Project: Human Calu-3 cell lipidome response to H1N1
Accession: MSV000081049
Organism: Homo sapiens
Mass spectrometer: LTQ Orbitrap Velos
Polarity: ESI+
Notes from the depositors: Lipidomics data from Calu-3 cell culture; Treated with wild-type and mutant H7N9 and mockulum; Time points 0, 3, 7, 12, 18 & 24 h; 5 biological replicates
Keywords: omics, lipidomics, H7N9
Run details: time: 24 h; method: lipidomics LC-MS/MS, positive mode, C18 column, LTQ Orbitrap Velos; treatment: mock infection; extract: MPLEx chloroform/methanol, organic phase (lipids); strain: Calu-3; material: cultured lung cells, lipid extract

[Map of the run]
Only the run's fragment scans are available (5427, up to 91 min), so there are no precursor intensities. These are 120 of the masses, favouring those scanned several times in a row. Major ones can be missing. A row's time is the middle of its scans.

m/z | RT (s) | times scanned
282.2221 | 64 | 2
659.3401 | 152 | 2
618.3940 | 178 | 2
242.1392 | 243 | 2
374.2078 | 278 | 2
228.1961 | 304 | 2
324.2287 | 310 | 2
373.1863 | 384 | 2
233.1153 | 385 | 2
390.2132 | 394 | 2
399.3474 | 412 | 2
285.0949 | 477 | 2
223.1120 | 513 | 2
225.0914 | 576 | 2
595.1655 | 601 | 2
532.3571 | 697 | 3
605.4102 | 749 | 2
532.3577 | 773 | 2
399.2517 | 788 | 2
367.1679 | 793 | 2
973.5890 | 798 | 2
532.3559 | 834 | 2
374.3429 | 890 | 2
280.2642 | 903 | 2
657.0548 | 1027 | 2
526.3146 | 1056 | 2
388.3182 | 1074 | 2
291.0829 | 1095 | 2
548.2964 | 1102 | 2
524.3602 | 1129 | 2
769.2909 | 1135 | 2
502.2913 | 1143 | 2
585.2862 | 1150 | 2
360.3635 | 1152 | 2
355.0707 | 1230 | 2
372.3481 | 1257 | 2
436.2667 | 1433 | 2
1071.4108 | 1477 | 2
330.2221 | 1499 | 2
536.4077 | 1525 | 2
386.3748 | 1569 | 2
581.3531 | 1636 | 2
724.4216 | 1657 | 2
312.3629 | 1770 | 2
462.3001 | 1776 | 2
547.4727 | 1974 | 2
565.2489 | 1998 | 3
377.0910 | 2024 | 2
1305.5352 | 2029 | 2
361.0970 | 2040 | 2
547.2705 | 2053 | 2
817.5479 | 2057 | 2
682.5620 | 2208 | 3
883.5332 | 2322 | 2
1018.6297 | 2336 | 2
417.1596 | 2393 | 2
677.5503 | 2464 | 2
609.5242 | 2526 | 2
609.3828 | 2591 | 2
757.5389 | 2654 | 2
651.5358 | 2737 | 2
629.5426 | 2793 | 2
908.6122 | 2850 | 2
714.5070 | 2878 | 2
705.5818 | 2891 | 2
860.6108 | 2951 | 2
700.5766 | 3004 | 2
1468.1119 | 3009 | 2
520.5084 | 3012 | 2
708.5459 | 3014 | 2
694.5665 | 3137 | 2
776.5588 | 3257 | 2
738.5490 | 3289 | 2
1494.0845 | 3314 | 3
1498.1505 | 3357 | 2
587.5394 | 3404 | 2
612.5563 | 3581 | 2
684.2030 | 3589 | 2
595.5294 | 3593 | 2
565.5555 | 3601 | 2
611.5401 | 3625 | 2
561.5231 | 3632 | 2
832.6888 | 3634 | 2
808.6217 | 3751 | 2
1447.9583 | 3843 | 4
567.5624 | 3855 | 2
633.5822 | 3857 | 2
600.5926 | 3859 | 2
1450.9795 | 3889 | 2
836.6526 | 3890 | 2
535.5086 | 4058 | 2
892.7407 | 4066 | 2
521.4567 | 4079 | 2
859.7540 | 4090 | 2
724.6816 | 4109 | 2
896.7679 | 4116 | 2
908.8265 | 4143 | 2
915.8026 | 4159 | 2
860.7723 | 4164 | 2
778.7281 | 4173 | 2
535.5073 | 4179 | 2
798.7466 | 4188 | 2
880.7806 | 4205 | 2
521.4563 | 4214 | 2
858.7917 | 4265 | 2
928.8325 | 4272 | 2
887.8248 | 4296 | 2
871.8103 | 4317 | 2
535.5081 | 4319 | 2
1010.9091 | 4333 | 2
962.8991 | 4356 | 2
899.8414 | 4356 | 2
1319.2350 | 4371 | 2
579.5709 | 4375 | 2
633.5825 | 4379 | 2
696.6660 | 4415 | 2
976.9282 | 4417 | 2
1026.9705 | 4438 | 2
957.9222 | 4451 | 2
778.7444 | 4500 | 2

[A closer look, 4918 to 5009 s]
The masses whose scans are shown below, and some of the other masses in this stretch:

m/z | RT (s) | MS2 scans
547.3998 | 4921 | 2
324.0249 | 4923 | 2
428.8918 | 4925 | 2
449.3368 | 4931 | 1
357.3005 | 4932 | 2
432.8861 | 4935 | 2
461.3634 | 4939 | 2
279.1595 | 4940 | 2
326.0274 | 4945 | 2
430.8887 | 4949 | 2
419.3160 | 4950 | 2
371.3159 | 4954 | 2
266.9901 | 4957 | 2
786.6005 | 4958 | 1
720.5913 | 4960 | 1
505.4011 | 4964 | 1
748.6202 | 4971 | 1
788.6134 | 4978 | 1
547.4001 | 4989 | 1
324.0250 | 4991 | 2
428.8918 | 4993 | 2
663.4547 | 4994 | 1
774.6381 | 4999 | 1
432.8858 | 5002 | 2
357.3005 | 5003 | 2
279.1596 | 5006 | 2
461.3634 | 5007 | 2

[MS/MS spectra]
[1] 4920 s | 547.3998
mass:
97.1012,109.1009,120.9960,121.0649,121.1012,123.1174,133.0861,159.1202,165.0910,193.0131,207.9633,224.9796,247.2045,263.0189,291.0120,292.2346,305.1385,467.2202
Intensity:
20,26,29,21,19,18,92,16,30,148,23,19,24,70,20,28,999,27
Likely formula C33H54O6 ([M+H]+, ion C33H55O6+). Likely class: Benzene and substituted derivatives.
Assigned peaks: 193.0131: C9H5O5+; 305.1385: C17H21O5+
Ranked candidates for C33H54O6 [M+H]+: Tris(2-ethylhexyl)trimellitate, CCCCC(CC)COC(=O)c1ccc(C(=O)OCC(CC)CCCC)c(C(=O)OCC(CC)CCCC)c1 (0.25); trioctyl benzene-1,2,4-tricarboxylate, CCCCCCCCOC(=O)c1ccc(C(=O)OCCCCCCCC)c(C(=O)OCCCCCCCC)c1 (0.19); tris(6-methylheptyl) benzene-1,2,4-tricarboxylate, CC(C)CCCCCOC(=O)c1ccc(C(=O)OCCCCCC(C)C)c(C(=O)OCCCCCC(C)C)c1 (0.05); none of these (0.51)

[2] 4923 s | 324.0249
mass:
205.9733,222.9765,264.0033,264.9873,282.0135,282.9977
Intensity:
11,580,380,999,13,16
Mass differences fit C2H4O2 to 264.0033. Formula candidates: C11H12NNaO7P+ 0.16; C6H16NO10P2+ 0.10. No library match.

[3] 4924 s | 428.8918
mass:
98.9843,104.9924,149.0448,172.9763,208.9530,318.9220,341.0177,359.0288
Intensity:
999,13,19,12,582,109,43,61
Likely Tris(1,3-dichloro-2-propyl) phosphate, O=P(OC(CCl)CCl)(OC(CCl)CCl)OC(CCl)CCl or a close isomer (C9H15Cl6O4P, [M+H]+). Likely class: Organic phosphoric acids and derivatives.
Assigned peaks: 208.9530: C3H8Cl2O4P+
Ranked candidates for C9H15Cl6O4P [M+H]+: Tris(1,3-dichloro-2-propyl) phosphate, O=P(OC(CCl)CCl)(OC(CCl)CCl)OC(CCl)CCl (0.40); none of these (0.60)

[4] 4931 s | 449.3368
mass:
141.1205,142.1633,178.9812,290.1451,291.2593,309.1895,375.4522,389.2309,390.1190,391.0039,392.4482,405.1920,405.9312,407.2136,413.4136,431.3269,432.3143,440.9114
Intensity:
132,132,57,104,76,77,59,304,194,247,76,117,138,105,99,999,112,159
Best ion formula, uncertain: C26H45N2O4+.

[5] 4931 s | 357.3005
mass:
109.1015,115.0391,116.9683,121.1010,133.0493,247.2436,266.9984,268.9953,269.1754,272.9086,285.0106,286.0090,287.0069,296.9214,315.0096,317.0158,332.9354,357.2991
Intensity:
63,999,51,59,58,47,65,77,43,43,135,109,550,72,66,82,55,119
Likely formula C21H40O4 ([M+H]+, ion C21H41O4+). Likely class: Fatty Acyls.
Assigned peaks: 109.1015: C8H13+; 115.0391: C5H7O3+; 121.1010: C9H13+; 133.0493: C5H9O4+; 247.2436: C18H31+; 357.2991: precursor
Ranked candidates for C21H40O4 [M+H]+: 5-hexadecoxy-5-oxopentanoic acid, CCCCCCCCCCCCCCCCOC(=O)CCCC(=O)O (0.13); bis(2-ethylhexyl) pentanedioate, CCCCC(CC)COC(=O)CCCC(=O)OCC(CC)CCCC (0.07); none of these (0.80)

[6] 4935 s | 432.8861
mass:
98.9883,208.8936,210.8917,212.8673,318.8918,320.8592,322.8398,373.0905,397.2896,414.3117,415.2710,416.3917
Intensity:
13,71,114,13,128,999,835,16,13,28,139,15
Reads as inorganic or metal-containing ion. This scan alone may not settle the call.

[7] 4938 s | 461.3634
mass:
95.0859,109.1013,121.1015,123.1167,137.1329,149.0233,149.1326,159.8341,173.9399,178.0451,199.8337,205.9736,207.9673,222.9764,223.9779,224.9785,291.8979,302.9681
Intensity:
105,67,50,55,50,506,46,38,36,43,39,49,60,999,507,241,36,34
Low-mass fragments fit 137.1329 C10H17+, 123.1167 C9H15+, 109.1013 C8H13+, 95.0859 C7H11+. No formula scored well. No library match.

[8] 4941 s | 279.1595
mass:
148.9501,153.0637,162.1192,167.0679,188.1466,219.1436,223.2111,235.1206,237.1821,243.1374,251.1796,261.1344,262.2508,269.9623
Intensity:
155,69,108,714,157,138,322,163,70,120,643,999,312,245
The ion is C16H23O4+. This scan alone may not settle the call.

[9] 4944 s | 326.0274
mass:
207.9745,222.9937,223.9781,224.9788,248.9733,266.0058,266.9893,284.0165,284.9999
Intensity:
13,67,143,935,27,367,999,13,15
Reads as inorganic or metal-containing ion. This scan alone may not settle the call.

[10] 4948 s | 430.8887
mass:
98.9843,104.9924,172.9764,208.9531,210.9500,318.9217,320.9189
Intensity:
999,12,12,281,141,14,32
Reads as inorganic or metal-containing ion.

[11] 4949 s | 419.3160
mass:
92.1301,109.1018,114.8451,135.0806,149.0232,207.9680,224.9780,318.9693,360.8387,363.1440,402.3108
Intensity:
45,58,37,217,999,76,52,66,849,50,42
Likely formula C26H42O4 ([M+H]+, ion C26H43O4+).
Assigned peaks: 109.1018: C8H13+; 135.0806: C9H11O+; 149.0232: C8H5O3+

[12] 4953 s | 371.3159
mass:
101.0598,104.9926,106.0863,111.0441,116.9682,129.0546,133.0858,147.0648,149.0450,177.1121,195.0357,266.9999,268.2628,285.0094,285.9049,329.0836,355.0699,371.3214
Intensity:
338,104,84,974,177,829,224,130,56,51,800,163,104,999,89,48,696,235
The ion is C22H43O4+.

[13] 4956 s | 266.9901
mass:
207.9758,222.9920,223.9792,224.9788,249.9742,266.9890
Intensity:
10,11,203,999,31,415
Reads as inorganic or metal-containing ion.

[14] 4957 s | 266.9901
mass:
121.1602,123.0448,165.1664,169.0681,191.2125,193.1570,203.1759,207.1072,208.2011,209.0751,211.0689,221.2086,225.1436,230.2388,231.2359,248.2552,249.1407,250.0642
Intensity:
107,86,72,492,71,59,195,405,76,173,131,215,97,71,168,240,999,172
Reads as inorganic or metal-containing ion. This scan alone may not settle the call.

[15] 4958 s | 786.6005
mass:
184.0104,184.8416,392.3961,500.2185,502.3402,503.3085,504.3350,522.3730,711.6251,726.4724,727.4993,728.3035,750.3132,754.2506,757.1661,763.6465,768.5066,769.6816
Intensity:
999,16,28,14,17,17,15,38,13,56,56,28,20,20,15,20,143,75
Best ion formula, uncertain: C44H85NO8P+. This scan alone may not settle the call.

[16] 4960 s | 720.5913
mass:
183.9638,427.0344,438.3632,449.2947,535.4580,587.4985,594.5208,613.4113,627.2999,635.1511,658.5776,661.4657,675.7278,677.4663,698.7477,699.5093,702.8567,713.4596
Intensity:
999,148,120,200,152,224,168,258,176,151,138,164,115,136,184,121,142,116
Best ion formula, uncertain: C40H83NO7P+.

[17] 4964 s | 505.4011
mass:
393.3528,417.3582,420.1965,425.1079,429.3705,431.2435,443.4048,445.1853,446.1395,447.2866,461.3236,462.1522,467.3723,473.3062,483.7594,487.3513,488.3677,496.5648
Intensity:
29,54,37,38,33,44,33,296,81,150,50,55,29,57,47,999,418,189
Best ion formula, uncertain: C30H53N2O4+. This scan alone may not settle the call.

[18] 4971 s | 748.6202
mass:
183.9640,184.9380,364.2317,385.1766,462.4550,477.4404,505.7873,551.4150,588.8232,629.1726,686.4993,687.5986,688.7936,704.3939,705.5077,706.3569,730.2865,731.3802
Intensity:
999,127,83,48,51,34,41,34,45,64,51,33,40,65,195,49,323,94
Best ion formula, uncertain: C42H87NO7P+. This scan alone may not settle the call.

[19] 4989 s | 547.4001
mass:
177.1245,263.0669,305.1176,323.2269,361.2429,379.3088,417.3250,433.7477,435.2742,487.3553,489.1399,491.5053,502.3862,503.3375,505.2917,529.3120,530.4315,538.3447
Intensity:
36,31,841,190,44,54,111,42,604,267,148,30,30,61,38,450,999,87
The ion is C33H55O6+. This scan alone may not settle the call. Much of the strong signal is not assigned to this ion.

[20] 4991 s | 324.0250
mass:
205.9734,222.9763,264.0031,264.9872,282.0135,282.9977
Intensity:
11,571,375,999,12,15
Mass differences fit C2H4O2 to 264.0031. Formula candidates: C11H12NNaO7P+ 0.15; C6H16NO10P2+ 0.08. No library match.

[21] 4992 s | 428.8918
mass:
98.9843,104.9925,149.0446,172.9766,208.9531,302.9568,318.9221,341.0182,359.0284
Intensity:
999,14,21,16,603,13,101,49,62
Likely Tris(1,3-dichloro-2-propyl) phosphate, O=P(OC(CCl)CCl)(OC(CCl)CCl)OC(CCl)CCl or a close isomer (C9H15Cl6O4P, [M+H]+). Likely class: Organic phosphoric acids and derivatives.
Assigned peaks: 208.9531: C3H8Cl2O4P+
Ranked candidates for C9H15Cl6O4P [M+H]+: Tris(1,3-dichloro-2-propyl) phosphate, O=P(OC(CCl)CCl)(OC(CCl)CCl)OC(CCl)CCl (0.40); none of these (0.60)

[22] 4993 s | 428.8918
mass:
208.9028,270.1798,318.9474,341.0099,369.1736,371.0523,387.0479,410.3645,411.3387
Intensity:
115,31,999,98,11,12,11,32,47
The ion is C9H16Cl6O4P+. This scan alone may not settle the call. Much of the strong signal is not assigned to this ion.

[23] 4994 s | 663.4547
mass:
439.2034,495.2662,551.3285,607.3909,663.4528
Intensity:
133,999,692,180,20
Likely Tris(2,4-di-tert-butylphenyl)phosphate, CC(C)(C)c1ccc(OP(=O)(Oc2ccc(C(C)(C)C)cc2C(C)(C)C)Oc2ccc(C(C)(C)C)cc2C(C)(C)C)c(C(C)(C)C)c1 (C42H63O4P, [M+H]+). Likely class: Organic phosphoric acids and derivatives.
Assigned peaks: 439.2034: C26H32O4P+; 495.2662: C30H40O4P+; 551.3285: C34H48O4P+; 607.3909: C38H56O4P+ (loss of C4H8); 663.4528: precursor
Ranked candidates for C42H63O4P [M+H]+: Tris(2,4-di-tert-butylphenyl)phosphate, CC(C)(C)c1ccc(OP(=O)(Oc2ccc(C(C)(C)C)cc2C(C)(C)C)Oc2ccc(C(C)(C)C)cc2C(C)(C)C)c(C(C)(C)C)c1 (0.80); tris(3,5-ditert-butylphenyl) phosphate, CC(C)(C)c1cc(OP(=O)(Oc2cc(C(C)(C)C)cc(C(C)(C)C)c2)Oc2cc(C(C)(C)C)cc(C(C)(C)C)c2)cc(C(C)(C)C)c1 (0.04); none of these (0.16)

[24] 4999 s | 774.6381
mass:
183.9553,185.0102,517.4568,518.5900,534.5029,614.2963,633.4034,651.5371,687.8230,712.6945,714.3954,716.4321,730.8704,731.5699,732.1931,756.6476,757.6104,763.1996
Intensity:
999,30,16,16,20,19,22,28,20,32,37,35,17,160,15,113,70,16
Best ion formula, uncertain: C44H89NO7P+. This scan alone may not settle the call.

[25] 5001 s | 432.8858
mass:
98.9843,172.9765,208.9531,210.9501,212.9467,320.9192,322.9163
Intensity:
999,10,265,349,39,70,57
Reads as inorganic or metal-containing ion.

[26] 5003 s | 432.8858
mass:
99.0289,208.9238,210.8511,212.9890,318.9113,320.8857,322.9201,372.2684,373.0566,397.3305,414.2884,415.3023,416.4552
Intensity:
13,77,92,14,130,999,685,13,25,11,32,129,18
Reads as inorganic or metal-containing ion.

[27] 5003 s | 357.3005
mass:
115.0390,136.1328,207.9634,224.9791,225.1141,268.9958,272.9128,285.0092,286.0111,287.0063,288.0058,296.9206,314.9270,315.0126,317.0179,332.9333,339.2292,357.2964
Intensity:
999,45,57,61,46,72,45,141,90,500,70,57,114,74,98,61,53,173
Likely formula C21H40O4 ([M+H]+, ion C21H41O4+). Likely class: Fatty Acyls.
Assigned peaks: 115.0390: C5H7O3+; 357.2964: precursor
Ranked candidates for C21H40O4 [M+H]+: 5-hexadecoxy-5-oxopentanoic acid, CCCCCCCCCCCCCCCCOC(=O)CCCC(=O)O (0.13); bis(2-ethylhexyl) pentanedioate, CCCCC(CC)COC(=O)CCCC(=O)OCC(CC)CCCC (0.07); none of these (0.80)

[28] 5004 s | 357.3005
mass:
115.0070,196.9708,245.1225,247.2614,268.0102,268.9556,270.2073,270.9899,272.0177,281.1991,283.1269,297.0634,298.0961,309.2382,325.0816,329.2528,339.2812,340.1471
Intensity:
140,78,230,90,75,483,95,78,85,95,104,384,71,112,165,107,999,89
Best ion formula, uncertain: C21H41O4+. This scan alone may not settle the call. Much of the strong signal is not assigned to this ion.

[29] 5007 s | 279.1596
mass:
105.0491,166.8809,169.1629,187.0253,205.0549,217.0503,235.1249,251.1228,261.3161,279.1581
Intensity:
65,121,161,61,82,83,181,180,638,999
The ion is C16H23O4+. This scan alone may not settle the call.

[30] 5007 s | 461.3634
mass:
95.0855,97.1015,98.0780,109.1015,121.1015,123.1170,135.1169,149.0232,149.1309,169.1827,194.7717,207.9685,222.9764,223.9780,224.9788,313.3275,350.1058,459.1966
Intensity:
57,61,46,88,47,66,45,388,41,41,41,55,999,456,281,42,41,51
Low-mass fragments fit 123.1170 C9H15+, 109.1015 C8H13+, 97.1015 C7H13+, 95.0855 C7H11+. No formula scored well. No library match.

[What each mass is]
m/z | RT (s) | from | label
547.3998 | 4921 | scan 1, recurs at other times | probably C33H54O6 [M+H]+ (perhaps background, or a peak's tail)
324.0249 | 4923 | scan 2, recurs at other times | not assigned (perhaps background, or a peak's tail)
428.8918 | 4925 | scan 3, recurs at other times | likely Tris(1,3-dichloro-2-propyl) phosphate or an isomer, C9H15Cl6O4P [M+H]+, usually a lab contaminant (perhaps background, or a peak's tail)
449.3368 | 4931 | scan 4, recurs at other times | tentatively C26H45N2O4+ (perhaps background, or a peak's tail)
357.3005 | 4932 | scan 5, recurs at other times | probably C21H40O4 [M+H]+ (perhaps background, or a peak's tail)
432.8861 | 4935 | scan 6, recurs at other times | probably an inorganic or metal-containing ion (perhaps background, or a peak's tail)
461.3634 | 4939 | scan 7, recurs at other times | not assigned (perhaps background, or a peak's tail)
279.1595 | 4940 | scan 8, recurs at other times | probably C16H23O4+ (perhaps background, or a peak's tail)
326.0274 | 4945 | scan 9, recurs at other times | probably an inorganic or metal-containing ion (perhaps background, or a peak's tail)
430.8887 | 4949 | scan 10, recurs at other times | probably an inorganic or metal-containing ion (perhaps background, or a peak's tail)
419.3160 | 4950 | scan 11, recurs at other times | probably C26H42O4 [M+H]+ (perhaps background, or a peak's tail)
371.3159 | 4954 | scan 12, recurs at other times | probably C22H43O4+ (perhaps background, or a peak's tail)
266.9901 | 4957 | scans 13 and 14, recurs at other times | probably an inorganic or metal-containing ion (perhaps background, or a peak's tail)
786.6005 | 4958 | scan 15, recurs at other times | tentatively C44H85NO8P+ (perhaps background, or a peak's tail)
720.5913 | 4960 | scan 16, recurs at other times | tentatively C40H83NO7P+ (perhaps background, or a peak's tail)
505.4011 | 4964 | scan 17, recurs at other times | tentatively C30H53N2O4+ (perhaps background, or a peak's tail)
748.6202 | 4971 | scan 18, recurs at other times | tentatively C42H87NO7P+ (perhaps background, or a peak's tail)
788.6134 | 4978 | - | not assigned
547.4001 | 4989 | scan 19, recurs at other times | probably C33H55O6+ (the spectrum may be mixed) (perhaps background, or a peak's tail)
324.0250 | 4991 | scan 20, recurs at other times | not assigned (perhaps background, or a peak's tail)
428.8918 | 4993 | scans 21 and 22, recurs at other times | likely Tris(1,3-dichloro-2-propyl) phosphate or an isomer, C9H15Cl6O4P [M+H]+, usually a lab contaminant (perhaps background, or a peak's tail)
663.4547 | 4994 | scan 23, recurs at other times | likely Tris(2,4-di-tert-butylphenyl)phosphate, C42H63O4P [M+H]+, usually a lab contaminant (perhaps background, or a peak's tail)
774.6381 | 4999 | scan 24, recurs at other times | tentatively C44H89NO7P+ (perhaps background, or a peak's tail)
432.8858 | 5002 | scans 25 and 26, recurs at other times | probably an inorganic or metal-containing ion (perhaps background, or a peak's tail)
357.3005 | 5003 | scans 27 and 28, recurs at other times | probably C21H40O4 [M+H]+ (perhaps background, or a peak's tail)
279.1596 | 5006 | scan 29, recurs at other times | probably C16H23O4+ (perhaps background, or a peak's tail)
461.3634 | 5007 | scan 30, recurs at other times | not assigned (perhaps background, or a peak's tail)